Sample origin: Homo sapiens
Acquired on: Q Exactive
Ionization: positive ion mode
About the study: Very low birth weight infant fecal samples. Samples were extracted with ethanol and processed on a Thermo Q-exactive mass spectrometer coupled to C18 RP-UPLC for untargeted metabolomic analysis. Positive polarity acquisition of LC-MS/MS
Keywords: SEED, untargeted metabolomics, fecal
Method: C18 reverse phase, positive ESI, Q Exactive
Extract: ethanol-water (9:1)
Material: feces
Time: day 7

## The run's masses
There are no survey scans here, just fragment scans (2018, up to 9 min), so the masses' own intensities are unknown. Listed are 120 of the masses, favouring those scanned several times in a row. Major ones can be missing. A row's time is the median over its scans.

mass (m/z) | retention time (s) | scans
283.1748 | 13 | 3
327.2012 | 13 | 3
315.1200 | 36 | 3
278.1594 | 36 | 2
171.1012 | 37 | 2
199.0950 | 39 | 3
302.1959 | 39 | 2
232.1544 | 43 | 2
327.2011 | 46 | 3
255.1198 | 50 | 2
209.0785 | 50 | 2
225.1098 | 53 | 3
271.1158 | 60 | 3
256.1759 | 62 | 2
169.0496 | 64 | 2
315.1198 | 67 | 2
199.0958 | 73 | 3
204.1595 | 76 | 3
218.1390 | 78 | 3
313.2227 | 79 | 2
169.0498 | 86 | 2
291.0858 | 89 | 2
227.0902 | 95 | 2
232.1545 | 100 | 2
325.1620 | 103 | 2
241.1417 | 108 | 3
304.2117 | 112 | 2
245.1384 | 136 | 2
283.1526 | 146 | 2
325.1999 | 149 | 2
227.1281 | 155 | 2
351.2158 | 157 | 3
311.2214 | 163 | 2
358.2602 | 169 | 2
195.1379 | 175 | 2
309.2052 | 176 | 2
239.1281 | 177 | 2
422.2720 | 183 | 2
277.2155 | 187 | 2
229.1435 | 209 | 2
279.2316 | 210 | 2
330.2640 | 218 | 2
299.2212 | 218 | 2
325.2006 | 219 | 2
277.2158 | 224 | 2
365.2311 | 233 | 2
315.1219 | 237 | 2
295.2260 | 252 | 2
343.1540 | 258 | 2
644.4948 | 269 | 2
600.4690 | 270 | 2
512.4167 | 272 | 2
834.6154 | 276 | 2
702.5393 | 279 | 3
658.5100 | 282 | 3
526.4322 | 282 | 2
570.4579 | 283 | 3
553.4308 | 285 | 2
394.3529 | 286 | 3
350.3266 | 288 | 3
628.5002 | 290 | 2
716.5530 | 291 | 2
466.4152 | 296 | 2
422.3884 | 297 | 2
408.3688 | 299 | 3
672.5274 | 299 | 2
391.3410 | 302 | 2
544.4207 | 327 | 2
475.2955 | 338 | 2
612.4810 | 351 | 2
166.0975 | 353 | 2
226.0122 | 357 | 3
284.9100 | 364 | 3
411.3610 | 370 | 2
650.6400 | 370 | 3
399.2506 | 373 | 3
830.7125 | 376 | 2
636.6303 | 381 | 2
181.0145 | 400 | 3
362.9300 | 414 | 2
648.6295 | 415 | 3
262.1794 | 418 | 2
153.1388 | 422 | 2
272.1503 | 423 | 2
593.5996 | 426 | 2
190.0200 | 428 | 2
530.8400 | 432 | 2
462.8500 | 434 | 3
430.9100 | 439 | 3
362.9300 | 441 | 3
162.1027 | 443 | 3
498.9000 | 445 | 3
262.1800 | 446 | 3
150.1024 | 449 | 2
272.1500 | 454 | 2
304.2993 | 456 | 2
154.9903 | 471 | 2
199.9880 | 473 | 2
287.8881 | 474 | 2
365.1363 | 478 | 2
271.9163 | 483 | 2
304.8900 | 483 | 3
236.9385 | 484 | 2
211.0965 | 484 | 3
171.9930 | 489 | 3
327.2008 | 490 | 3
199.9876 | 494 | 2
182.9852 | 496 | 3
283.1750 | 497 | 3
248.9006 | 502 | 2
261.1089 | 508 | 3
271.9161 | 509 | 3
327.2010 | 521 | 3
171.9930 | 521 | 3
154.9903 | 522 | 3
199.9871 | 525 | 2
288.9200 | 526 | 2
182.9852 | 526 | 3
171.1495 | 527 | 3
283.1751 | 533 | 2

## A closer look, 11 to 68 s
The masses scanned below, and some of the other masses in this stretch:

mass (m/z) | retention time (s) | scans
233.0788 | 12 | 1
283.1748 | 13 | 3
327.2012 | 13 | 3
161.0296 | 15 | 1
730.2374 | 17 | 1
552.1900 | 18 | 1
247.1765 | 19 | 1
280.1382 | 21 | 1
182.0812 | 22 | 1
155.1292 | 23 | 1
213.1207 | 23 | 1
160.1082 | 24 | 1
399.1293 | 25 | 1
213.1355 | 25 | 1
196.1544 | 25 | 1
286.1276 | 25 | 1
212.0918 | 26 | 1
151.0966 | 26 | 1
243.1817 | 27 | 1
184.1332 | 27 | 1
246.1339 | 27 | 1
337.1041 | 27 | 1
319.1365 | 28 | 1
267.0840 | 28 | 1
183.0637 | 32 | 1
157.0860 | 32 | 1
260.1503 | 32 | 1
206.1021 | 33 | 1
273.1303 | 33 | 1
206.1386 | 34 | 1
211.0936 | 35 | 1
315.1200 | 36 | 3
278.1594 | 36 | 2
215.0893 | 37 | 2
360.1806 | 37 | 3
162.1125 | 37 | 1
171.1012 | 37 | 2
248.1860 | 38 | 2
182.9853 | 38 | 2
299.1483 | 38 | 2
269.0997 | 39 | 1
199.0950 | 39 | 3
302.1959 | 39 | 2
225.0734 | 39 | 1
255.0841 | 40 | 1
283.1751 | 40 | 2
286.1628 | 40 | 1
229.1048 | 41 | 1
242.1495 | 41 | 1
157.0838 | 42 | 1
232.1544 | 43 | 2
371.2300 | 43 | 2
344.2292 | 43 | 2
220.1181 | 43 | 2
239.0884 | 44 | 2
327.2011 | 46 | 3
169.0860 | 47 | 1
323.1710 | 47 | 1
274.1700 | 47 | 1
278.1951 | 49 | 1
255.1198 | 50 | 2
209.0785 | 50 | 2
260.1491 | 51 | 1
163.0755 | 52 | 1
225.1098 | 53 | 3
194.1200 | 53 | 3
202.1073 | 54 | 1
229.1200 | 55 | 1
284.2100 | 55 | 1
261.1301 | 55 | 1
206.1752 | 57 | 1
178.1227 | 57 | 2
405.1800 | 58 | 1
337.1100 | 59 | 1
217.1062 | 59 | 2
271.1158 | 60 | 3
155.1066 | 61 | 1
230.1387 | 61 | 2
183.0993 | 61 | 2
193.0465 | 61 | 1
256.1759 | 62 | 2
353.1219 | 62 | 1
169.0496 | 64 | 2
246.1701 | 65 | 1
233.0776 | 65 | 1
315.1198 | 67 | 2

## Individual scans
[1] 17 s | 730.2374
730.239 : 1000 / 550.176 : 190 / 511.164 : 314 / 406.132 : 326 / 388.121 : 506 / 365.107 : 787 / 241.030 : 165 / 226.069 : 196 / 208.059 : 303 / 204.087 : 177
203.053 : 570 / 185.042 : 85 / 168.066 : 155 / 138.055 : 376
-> Glycan LNT, CC(=O)NC1C(OC2C(O)C(CO)OC(OC3C(CO)OC(O)C(O)C3O)C2O)OC(CO)C(O)C1OC1OC(CO)C(O)C(O)C1O or a close isomer (C26H45NO21, [M+Na]+). Class: Organooxygen compounds.
Assigned peaks:
  138.055: C7H8NO2+
  168.066: C8H10NO3+
  185.042: C6H10NaO5+
  203.053: C6H12NaO6+
  204.087: C8H14NO5+
  208.059: C8H11NNaO4+
  226.069: C8H13NNaO5+
  388.121: C14H23NNaO10+
  406.132: C14H25NNaO11+
  550.176: C20H33NNaO15+
  730.239: C26H45NNaO21+ (precursor)
Ranked candidates for C26H45NO21 [M+Na]+:
  Glycan LNT, CC(=O)NC1C(OC2C(O)C(CO)OC(OC3C(CO)OC(O)C(O)C3O)C2O)OC(CO)C(O)C1OC1OC(CO)C(O)C(O)C1O (0.08)
  beta-Gal-(1->3)-GlcNAc-(1->3)-Gal-(1->3)-Glc, CC(=O)NC1C(OC2C(O)C(CO)OC(OC3C(O)C(O)OC(CO)C3O)C2O)OC(CO)C(O)C1OC1OC(CO)C(O)C(O)C1O (0.08)
  other (0.84)

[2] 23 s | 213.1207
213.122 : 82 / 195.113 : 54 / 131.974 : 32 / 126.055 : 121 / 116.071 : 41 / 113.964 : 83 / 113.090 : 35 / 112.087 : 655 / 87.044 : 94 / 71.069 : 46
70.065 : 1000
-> By mass alone: 87.044 C4H7O2+, 70.065 C4H8N+. Commonly read as 70.065 (proline immonium), though other structures fit.

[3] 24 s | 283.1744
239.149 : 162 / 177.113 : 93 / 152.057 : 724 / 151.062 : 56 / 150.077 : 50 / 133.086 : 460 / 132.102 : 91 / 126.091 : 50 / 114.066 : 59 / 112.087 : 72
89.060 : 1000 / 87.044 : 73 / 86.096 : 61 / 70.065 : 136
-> By mass alone: 89.060 C4H9O2+, 87.044 C4H7O2+, 86.096 C5H12N+, 70.065 C4H8N+. Commonly read as 89.060 (polyethylene glycol unit), though other structures fit.

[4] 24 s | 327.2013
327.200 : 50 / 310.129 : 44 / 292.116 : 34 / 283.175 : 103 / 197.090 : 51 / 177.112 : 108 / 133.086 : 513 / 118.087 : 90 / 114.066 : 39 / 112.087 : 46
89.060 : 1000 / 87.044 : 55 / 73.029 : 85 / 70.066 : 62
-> Tentatively heptaethylene glycol, OCCOCCOCCOCCOCCOCCOCCO (C14H30O8, [M+H]+). Class: Organooxygen compounds.
Assigned peaks:
  73.029: C3H5O2+
  87.044: C4H7O2+
  89.060: C4H9O2+
  133.086: C6H13O3+
  177.112: C8H17O4+
  283.175: C12H27O7+
  327.200: C14H31O8+ (precursor)
Ranked candidates for C14H30O8 [M+H]+:
  heptaethylene glycol, OCCOCCOCCOCCOCCOCCOCCO (0.57)
  other (0.43)

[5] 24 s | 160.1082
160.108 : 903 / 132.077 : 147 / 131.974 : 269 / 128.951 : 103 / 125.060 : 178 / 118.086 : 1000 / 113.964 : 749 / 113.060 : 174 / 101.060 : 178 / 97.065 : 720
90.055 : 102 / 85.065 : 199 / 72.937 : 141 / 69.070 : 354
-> Likely formula C6H13N3O2 ([M+H]+, ion C6H14N3O2+).

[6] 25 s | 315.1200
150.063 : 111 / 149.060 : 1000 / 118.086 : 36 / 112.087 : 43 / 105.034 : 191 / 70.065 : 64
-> By mass alone: 70.065 C4H8N+.

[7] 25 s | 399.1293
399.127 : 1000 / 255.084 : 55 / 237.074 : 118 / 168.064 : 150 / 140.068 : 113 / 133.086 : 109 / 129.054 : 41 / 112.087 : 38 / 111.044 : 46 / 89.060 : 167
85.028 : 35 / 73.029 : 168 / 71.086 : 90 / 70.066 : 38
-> By mass alone: 89.060 C4H9O2+, 85.028 C4H5O2+, 73.029 C3H5O2+, 71.086 C5H11+, 70.066 C4H8N+. Commonly read as 89.060 (polyethylene glycol unit), 70.066 (proline immonium), though other structures fit. Candidate ion formulas, none certain: C19H19N4O6+ 0.27.

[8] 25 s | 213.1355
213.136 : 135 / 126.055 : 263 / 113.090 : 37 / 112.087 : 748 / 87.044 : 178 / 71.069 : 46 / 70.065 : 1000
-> Tentative composition C9H17N4O2+.
Assigned peaks:
  70.065: C4H8N+
  87.044: C4H7O2+
  112.087: C5H10N3+
  126.055: C6H8NO2+
  213.136: C9H17N4O2+ (precursor)

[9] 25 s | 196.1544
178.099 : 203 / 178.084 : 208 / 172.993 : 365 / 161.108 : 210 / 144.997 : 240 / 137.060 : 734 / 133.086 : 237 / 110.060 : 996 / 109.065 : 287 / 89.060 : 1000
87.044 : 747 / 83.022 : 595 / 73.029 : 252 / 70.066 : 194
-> Tentative composition C8H22NO4+.

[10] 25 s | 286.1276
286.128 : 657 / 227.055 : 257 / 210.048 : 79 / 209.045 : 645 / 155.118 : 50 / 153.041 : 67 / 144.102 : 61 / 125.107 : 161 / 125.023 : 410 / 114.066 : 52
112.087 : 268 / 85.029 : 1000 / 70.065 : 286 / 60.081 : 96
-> Likely formula C13H19NO6 ([M+H]+, ion C13H20NO6+).
Assigned peaks:
  60.081: C3H10N+
  70.065: C4H8N+
  85.029: C4H5O2+
  125.023: C6H5O3+
  144.102: C7H14NO2+
  209.045: C10H9O5+
  227.055: C10H11O6+
  286.128: C13H20NO6+ (precursor)
Ranked candidates for C13H19NO6 [M+H]+:
  5-hydroxymethyl-2-furoylcarnitine, C[N+](C)(C)CC(CC(=O)[O-])OC(=O)c1ccc(CO)o1 (0.51)
  C=C(C(=C)C(=O)OC(CC(=O)[O-])C[N+](C)(C)C)C(=O)O (0.06)
  other (0.43)

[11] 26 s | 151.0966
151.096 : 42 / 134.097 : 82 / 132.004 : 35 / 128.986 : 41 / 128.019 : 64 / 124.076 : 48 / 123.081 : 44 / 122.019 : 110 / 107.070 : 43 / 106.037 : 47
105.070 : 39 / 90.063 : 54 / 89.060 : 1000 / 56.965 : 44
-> Likely formula C6H14O4 ([M+H]+, ion C6H15O4+). This scan alone may not settle the call.
Assigned peaks:
  89.060: C4H9O2+
  107.070: C4H11O3+
  151.096: C6H15O4+ (precursor)
Ranked candidates for C6H14O4 [M+H]+:
  Triethylene glycol, OCCOCCOCCO (0.42)
  1-[2-(2-hydroxyethoxy)ethoxy]ethanol, CC(O)OCCOCCO (0.03)
  other (0.55)

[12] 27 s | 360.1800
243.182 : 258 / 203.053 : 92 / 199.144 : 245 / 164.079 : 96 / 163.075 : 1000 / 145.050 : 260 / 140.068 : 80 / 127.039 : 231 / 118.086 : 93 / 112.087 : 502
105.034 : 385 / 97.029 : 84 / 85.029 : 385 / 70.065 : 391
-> Tentative composition C20H26NO5+.
Assigned peaks:
  70.065: C4H8N+
  85.029: C4H5O2+
  97.029: C5H5O2+
  105.034: C7H5O+
  118.086: C5H12NO2+
  127.039: C6H7O3+
  145.050: C6H9O4+
  163.075: C10H11O2+

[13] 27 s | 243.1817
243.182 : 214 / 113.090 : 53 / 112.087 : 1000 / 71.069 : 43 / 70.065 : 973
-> Tentative composition C11H23N4O2+. This ion alone may not settle the call.
Assigned peaks:
  70.065: C4H8N+
  112.087: C5H10N3+
  243.182: C11H23N4O2+ (precursor)

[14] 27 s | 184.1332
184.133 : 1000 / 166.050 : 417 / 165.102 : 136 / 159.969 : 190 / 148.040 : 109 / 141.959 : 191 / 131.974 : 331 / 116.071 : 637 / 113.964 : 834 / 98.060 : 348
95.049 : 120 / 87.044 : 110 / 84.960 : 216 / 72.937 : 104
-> Likely formula C10H17NO2 ([M+H]+, ion C10H18NO2+).

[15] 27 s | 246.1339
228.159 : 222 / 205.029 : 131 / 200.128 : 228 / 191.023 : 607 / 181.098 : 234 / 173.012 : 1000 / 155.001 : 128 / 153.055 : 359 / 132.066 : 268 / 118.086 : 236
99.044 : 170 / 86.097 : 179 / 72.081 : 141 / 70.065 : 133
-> Tentative composition C11H20NO5+.

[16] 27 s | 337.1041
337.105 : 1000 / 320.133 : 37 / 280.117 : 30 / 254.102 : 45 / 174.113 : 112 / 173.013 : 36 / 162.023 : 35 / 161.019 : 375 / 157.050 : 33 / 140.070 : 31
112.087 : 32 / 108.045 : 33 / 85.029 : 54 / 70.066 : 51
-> By mass alone: 85.029 C4H5O2+, 70.066 C4H8N+.

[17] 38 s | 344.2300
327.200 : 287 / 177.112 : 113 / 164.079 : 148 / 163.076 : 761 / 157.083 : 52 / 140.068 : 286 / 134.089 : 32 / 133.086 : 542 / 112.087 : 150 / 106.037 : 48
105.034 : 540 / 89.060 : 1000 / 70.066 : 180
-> Likely heptaethylene glycol, OCCOCCOCCOCCOCCOCCOCCO (C14H30O8, [M+NH4]+).
Assigned peaks:
  89.060: C4H9O2+
  105.034: C7H5O+
  133.086: C6H13O3+
  163.076: C10H11O2+
  177.112: C8H17O4+
  327.200: C14H31O8+
Ranked candidates for C14H30O8 [M+NH4]+:
  heptaethylene glycol, OCCOCCOCCOCCOCCOCCOCCO (0.87)
  other (0.13)

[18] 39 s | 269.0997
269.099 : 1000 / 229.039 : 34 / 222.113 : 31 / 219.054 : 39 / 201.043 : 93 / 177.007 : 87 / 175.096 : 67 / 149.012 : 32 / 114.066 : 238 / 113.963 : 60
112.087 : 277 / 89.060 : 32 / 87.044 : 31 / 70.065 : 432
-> By mass alone: 89.060 C4H9O2+, 87.044 C4H7O2+, 70.065 C4H8N+. Commonly read as 70.065 (proline immonium), though other structures fit.

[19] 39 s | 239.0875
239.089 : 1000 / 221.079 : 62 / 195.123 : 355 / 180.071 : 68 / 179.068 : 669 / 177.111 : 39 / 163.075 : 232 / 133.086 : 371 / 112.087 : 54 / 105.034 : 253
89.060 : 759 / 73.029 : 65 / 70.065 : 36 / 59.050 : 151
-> Tentative composition C10H16NaO5+. This scan alone may not settle the call.
Assigned peaks:
  59.050: C3H7O+
  73.029: C3H5O2+
  89.060: C4H9O2+
  105.034: C7H5O+
  133.086: C6H13O3+
  163.075: C10H11O2+
  179.068: C8H12NaO3+
  221.079: C10H14NaO4+
  239.089: C10H16NaO5+ (precursor)

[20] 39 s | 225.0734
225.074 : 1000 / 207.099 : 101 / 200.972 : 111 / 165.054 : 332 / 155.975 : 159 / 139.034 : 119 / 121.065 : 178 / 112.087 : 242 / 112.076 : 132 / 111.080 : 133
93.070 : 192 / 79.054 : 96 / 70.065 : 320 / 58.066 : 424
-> By mass alone: 93.070 C7H9+, 79.054 C6H7+, 70.065 C4H8N+, 58.066 C3H8N+. Commonly read as 70.065 (proline immonium), though other structures fit.

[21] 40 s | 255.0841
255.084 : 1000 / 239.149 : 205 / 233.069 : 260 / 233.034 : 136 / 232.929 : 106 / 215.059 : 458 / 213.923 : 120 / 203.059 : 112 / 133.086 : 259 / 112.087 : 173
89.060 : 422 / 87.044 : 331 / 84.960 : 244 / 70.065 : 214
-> By mass alone: 89.060 C4H9O2+, 87.044 C4H7O2+, 70.065 C4H8N+. Commonly read as 89.060 (polyethylene glycol unit), 70.065 (proline immonium), though other structures fit.

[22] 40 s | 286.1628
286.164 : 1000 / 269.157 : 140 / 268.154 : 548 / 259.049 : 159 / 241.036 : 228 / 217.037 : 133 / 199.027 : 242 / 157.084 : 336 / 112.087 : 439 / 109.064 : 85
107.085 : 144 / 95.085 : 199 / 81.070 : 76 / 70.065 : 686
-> By mass alone: 112.087 C5H10N3+, 107.085 C8H11+, 95.085 C7H11+, 81.070 C6H9+, 70.065 C4H8N+. Commonly read as 70.065 (proline immonium), though other structures fit.

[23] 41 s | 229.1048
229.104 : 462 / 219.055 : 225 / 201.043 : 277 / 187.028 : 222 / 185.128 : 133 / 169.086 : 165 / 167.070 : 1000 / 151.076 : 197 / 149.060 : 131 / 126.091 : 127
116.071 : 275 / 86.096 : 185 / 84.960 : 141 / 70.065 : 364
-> By mass alone: 86.096 C5H12N+, 70.065 C4H8N+. Commonly read as 86.096 (leucine or isoleucine immonium), 70.065 (proline immonium), though other structures fit.

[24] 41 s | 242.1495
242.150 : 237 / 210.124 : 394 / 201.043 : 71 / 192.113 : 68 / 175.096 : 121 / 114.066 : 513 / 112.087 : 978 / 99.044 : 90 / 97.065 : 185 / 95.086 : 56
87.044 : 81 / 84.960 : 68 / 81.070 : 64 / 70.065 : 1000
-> Mass differences fit CH4O to 210.124. Candidate ion formulas, none certain: C11H20N3O3+ 0.56. Top candidate: [M+H]+ of C11H19N3O3. Assuming C11H20N3O3+: fragment formulas: 210.124 C10H16N3O2+, 192.113 C10H14N3O+, 114.066 C4H8N3O+, 112.087 C5H10N3+, 99.044 C5H7O2+, 97.065 C6H9O+, 95.086 C7H11+, 87.044 C4H7O2+, 81.070 C6H9+, 70.065 C4H8N+.

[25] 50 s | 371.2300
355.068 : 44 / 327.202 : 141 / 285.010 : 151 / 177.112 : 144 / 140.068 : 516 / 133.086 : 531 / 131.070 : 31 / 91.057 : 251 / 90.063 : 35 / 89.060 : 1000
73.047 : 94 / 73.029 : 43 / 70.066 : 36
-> Tentatively Octaethylene glycol, OCCOCCOCCOCCOCCOCCOCCOCCO (C16H34O9, [M+H]+). Class: Organooxygen compounds.
Assigned peaks:
  73.029: C3H5O2+
  89.060: C4H9O2+
  133.086: C6H13O3+
  177.112: C8H17O4+
  327.202: C14H31O8+
Ranked candidates for C16H34O9 [M+H]+:
  Octaethylene glycol, OCCOCCOCCOCCOCCOCCOCCOCCO (0.50)
  other (0.50)

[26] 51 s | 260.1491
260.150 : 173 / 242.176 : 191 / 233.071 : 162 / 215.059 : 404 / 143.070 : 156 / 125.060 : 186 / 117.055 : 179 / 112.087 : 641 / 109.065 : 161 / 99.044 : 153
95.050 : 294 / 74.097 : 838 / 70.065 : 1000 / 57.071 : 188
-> Tentative composition C12H22NO5+.
Assigned peaks:
  57.071: C4H9+
  70.065: C4H8N+
  74.097: C4H12N+
  95.050: C6H7O+
  99.044: C5H7O2+
  109.065: C7H9O+
  117.055: C5H9O3+
  125.060: C7H9O2+
  143.070: C7H11O3+
  260.150: C12H22NO5+ (precursor)
Ranked candidates for C12H21NO5 [M+H]+:
  COC(=O)CC1CCC2NCC(O)COCC2O1 (0.14)
  CCC(=O)NC1CCC(CC(=O)OC)OC1CO (0.07)
  CC(CC=N)OC(=O)CC1(O)CC(O)CCC1O (0.05)
  other (0.74)

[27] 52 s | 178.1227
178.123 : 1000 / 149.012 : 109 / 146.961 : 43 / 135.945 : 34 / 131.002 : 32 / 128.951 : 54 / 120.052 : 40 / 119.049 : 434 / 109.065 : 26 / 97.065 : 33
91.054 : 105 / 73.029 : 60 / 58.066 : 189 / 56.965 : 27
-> Likely formula C11H16NO ([M]+, ion C11H16NO+).
Assigned peaks:
  58.066: C3H8N+
  91.054: C7H7+
  97.065: C6H9O+
  109.065: C7H9O+
  119.049: C8H7O+
  178.123: C11H16NO+ (precursor)
Ranked candidates for C11H16NO [M]+:
  trimethyl(phenacyl)azanium, C[N+](C)(C)CC(=O)c1ccccc1 (0.51)
  other (0.49)

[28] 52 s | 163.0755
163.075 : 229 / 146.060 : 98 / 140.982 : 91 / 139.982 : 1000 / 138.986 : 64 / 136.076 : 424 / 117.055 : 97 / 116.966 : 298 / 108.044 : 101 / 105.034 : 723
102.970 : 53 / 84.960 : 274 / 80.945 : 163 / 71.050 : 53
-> Composition C10H11O2+; not identified further. May be an in-source fragment. Some main peaks are unassigned, so the spectrum may be mixed.

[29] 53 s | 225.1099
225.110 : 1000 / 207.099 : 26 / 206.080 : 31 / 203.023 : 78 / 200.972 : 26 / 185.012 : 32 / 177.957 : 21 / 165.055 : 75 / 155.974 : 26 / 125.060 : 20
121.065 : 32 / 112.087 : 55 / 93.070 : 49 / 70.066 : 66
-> Mass differences fit H2O to 207.099. By mass alone: 70.066 C4H8N+. Commonly read as 70.066 (proline immonium), though other structures fit.

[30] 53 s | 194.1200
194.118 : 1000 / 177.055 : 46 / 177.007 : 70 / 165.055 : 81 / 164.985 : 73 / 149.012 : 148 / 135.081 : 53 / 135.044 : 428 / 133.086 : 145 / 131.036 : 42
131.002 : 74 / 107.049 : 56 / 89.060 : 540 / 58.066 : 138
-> Likely formula C11H15NO2 ([M+H]+, ion C11H16NO2+).
Assigned peaks:
  58.066: C3H8N+
  107.049: C7H7O+
  135.044: C8H7O2+
  135.081: C9H11O+
  194.118: C11H16NO2+ (precursor)

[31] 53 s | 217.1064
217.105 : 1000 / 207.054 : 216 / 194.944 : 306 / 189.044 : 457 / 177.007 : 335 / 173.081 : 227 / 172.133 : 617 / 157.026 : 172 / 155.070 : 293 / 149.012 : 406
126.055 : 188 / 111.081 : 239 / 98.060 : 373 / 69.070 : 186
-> Tentative composition C9H14N4NaO+. This scan alone may not settle the call.

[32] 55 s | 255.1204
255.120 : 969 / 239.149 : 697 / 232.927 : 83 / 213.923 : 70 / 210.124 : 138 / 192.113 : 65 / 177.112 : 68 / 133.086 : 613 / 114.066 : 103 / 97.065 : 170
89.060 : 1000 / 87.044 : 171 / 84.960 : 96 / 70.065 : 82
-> Likely formula C11H20O5 ([M+Na]+, ion C11H20NaO5+). This scan alone may not settle the call.
Assigned peaks:
  87.044: C4H7O2+
  89.060: C4H9O2+
  97.065: C6H9O+
  133.086: C6H13O3+
  177.112: C8H17O4+
  255.120: C11H20NaO5+ (precursor)

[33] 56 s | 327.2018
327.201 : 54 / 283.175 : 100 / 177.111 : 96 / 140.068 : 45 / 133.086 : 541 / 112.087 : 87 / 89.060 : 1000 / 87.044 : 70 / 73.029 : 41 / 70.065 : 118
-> By mass alone: 89.060 C4H9O2+, 87.044 C4H7O2+, 70.065 C4H8N+. Commonly read as 89.060 (polyethylene glycol unit), though other structures fit.

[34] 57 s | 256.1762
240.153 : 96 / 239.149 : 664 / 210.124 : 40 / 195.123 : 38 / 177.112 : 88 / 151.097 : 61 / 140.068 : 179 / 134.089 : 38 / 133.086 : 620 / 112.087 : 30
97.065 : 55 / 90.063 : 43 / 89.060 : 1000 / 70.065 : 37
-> Likely pentaethylene glycol, OCCOCCOCCOCCOCCO (C10H22O6, [M+NH4]+).
Assigned peaks:
  89.060: C4H9O2+
  97.065: C6H9O+
  133.086: C6H13O3+
  151.097: C6H15O4+
  177.112: C8H17O4+
  239.149: C10H23O6+
Ranked candidates for C10H22O6 [M+NH4]+:
  pentaethylene glycol, OCCOCCOCCOCCOCCO (0.89)
  other (0.11)

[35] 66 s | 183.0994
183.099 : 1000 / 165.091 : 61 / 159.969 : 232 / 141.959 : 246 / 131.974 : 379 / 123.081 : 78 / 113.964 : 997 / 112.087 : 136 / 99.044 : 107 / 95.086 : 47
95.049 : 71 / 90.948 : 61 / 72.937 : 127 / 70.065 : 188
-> Composition C6H11N6O+; not identified further. This scan alone may not settle the call. Some main peaks are unassigned, so the spectrum may be mixed.

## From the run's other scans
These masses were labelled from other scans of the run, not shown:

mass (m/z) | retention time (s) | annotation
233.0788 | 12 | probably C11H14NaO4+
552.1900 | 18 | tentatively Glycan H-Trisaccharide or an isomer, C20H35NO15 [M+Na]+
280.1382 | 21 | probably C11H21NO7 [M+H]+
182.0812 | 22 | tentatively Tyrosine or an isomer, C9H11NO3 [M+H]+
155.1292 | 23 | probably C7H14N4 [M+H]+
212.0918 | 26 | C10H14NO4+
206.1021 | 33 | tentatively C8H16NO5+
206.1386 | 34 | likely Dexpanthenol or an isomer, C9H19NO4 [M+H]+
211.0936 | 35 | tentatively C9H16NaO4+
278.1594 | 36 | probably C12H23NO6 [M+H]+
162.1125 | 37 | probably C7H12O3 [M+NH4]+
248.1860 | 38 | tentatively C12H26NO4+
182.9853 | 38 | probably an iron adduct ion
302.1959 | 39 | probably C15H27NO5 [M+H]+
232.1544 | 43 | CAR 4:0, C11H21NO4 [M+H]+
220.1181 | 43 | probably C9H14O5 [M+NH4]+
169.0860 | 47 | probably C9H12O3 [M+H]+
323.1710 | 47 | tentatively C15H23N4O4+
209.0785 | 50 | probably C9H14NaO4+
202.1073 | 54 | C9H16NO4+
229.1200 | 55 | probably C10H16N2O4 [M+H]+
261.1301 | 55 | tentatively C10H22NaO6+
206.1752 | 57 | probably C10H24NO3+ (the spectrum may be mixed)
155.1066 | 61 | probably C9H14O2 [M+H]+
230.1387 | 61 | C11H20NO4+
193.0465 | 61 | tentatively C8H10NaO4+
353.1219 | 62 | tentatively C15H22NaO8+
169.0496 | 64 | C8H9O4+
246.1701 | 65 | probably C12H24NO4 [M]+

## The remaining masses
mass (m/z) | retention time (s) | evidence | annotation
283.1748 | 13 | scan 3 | not assigned
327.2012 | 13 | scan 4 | tentatively heptaethylene glycol, C14H30O8 [M+H]+, usually a lab contaminant
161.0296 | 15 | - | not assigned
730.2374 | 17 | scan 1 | Glycan LNT or an isomer, C26H45NO21 [M+Na]+
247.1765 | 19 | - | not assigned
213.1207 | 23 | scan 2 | not assigned
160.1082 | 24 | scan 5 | probably C6H13N3O2 [M+H]+
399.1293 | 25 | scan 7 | not assigned
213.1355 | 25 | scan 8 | tentatively C9H17N4O2+
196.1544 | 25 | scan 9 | tentatively C8H22NO4+
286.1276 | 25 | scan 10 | probably C13H19NO6 [M+H]+
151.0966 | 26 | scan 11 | probably C6H14O4 [M+H]+
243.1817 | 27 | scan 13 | tentatively C11H23N4O2+
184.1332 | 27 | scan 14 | probably C10H17NO2 [M+H]+
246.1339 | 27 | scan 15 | tentatively C11H20NO5+
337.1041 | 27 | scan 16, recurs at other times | not assigned (perhaps background, or a peak's tail)
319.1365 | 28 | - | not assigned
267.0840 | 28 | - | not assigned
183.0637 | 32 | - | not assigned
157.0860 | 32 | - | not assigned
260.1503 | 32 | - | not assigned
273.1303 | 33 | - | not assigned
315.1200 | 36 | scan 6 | not assigned
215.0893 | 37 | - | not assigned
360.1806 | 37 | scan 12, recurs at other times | tentatively C20H26NO5+ (perhaps background, or a peak's tail)
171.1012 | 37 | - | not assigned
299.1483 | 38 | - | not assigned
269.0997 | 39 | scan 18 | not assigned
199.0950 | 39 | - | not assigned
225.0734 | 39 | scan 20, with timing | probably [M+Na]+ of the molecule that gives 220.1181 (C9H14O5)
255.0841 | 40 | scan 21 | not assigned
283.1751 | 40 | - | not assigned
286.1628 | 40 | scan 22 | not assigned
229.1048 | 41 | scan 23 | not assigned
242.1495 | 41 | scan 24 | not assigned
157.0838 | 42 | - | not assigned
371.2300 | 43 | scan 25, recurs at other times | tentatively Octaethylene glycol, C16H34O9 [M+H]+, usually a lab contaminant (perhaps background, or a peak's tail)
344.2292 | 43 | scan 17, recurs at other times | likely heptaethylene glycol, C14H30O8 [M+NH4]+, usually a lab contaminant (perhaps background, or a peak's tail)
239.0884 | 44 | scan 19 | tentatively C10H16NaO5+
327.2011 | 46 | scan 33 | not assigned
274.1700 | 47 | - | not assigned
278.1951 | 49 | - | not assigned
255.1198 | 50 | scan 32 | probably C11H20O5 [M+Na]+
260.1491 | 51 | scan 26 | tentatively C12H22NO5+
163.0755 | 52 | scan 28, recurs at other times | probably C10H11O2+ (the spectrum may be mixed) (perhaps background, or a peak's tail)
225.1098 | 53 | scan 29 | not assigned
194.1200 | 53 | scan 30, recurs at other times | probably C11H15NO2 [M+H]+ (perhaps background, or a peak's tail)
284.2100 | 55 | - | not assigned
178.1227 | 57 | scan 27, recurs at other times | probably C11H16NO [M]+ (perhaps background, or a peak's tail)
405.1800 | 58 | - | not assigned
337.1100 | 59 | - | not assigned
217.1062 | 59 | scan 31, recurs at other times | tentatively C9H14N4NaO+ (perhaps background, or a peak's tail)
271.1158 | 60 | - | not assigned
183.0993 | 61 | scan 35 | probably C6H11N6O+ (the spectrum may be mixed)
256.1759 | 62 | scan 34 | likely pentaethylene glycol, C10H22O6 [M+NH4]+, usually a lab contaminant
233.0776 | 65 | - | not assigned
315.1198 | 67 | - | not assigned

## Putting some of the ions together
- At 43 s, 2 masses probably come from one molecule, C9H14O5: 220.1181 [M+NH4]+ and 225.0734 [M+Na]+.